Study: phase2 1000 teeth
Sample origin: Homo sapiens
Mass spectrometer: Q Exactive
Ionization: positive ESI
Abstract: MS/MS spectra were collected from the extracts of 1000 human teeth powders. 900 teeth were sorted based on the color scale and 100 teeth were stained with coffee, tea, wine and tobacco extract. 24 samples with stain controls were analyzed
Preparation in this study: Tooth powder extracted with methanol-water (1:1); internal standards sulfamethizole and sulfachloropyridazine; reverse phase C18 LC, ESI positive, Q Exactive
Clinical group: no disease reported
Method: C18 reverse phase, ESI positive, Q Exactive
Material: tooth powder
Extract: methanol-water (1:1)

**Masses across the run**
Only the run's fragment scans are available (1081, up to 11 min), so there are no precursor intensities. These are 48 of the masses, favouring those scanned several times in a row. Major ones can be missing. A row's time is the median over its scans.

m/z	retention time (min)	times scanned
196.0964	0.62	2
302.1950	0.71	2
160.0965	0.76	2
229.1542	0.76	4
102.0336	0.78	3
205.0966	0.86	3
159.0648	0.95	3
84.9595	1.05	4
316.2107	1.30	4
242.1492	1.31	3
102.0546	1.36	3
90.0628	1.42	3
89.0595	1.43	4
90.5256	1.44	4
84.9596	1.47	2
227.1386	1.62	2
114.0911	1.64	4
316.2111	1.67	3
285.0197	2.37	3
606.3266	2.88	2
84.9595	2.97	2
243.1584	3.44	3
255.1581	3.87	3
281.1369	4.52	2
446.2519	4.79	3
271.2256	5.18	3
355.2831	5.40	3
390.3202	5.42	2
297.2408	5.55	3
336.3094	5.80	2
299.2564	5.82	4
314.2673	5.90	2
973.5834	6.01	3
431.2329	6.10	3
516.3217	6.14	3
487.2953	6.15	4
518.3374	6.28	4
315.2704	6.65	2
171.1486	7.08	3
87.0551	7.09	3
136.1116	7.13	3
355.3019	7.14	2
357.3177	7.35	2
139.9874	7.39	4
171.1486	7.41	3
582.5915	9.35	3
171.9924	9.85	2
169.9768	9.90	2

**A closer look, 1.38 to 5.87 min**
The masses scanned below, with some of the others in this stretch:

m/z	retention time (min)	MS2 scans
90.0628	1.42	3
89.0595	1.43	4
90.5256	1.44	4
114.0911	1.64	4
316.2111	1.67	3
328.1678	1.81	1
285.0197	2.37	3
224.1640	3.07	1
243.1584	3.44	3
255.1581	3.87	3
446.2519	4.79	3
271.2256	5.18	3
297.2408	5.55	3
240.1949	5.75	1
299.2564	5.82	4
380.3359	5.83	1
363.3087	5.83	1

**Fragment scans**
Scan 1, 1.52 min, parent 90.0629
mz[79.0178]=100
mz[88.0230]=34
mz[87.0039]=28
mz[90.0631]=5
Tentative composition C4H9O2+. What was isolated is the M+1 isotope of that ion.

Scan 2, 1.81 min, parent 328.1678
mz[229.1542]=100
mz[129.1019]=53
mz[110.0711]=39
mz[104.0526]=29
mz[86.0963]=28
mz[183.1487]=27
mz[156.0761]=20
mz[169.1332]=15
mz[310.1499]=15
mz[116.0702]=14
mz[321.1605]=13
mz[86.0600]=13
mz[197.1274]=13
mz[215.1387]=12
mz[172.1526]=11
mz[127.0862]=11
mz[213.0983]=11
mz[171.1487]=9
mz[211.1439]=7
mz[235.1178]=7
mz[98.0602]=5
Small ions: 171.1487 C9H19N2O+, 169.1332 C9H17N2O+, 156.0761 C6H10N3O2+, 129.1019 C6H13N2O+, 127.0862 C6H11N2O+, 116.0702 C5H10NO2+, 110.0711 C5H8N3+, 86.0963 C5H12N+, 86.0600 C4H8NO+. Tentative formulas, best first: C15H26N3O3S+, score 0.43. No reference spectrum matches.

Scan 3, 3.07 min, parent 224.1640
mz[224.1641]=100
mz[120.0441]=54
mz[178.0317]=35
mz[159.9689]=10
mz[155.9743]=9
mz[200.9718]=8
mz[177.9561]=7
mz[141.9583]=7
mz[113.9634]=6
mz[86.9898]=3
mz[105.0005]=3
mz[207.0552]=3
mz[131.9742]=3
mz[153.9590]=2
Tentative composition C13H22NO2+. This ion alone may not settle the call.

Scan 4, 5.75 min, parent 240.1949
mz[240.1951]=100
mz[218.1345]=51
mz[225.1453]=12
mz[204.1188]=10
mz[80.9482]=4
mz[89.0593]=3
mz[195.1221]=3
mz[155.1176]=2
Tentative composition C14H26NO2+. This ion alone may not settle the call.

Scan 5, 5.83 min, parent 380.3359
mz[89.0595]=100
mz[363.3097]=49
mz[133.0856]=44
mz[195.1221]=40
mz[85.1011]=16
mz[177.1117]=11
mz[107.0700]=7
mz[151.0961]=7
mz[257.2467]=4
[M+NH4]+ of C20H42O5; probably 3,6,9,12-Tetraoxatetracosan-1-ol, CCCCCCCCCCCCOCCOCCOCCOCCO or a near isomer. Class: Organooxygen compounds.
Fragment ions: 85.1011: C6H13+; 107.0700: C4H11O3+; 151.0961: C6H15O4+; 195.1221: C8H19O5+; 363.3097: C20H43O5+ (NH3 lost)

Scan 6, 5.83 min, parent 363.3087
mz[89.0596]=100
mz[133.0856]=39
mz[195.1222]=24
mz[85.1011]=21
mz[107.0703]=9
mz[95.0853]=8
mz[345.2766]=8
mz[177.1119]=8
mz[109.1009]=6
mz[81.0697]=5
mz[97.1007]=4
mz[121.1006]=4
Appears at about the same time as scan 5, and the two masses fit one molecule, C20H42O5, as [M+NH4]+ there and [M+H]+ here. That would make the ion C20H43O5+.
Fragment ions: 81.0697: C6H9+; 85.1011: C6H13+; 95.0853: C7H11+; 97.1007: C7H13+; 107.0703: C4H11O3+; 109.1009: C8H13+; 121.1006: C9H13+; 195.1222: C8H19O5+

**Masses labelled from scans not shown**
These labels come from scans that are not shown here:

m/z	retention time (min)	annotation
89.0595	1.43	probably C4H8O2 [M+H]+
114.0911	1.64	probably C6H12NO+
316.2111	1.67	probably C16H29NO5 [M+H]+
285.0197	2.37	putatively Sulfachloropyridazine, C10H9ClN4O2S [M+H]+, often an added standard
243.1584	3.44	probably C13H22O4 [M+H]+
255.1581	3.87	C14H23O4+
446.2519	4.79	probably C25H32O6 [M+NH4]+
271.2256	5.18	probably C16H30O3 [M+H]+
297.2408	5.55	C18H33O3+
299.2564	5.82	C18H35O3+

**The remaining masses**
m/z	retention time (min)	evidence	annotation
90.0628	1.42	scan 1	perhaps an isotope peak of C4H9O2+
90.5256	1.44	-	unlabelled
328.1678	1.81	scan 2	unlabelled
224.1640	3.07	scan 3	tentatively C13H22NO2+
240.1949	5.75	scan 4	tentatively C14H26NO2+
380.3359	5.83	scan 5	likely 3,6,9,12-Tetraoxatetracosan-1-ol or an isomer, C20H42O5 [M+NH4]+, usually a lab contaminant
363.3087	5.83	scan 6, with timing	probably [M+H]+ of the molecule that gives 380.3359 (likely 3,6,9,12-Tetraoxatetracosan-1-ol or an isomer), usually a lab contaminant

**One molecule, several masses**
- At 5.83 min, 2 masses probably come from one molecule, likely 3,6,9,12-Tetraoxatetracosan-1-ol or an isomer (C20H42O5), usually a lab contaminant: 380.3359 [M+NH4]+ and 363.3087 [M+H]+.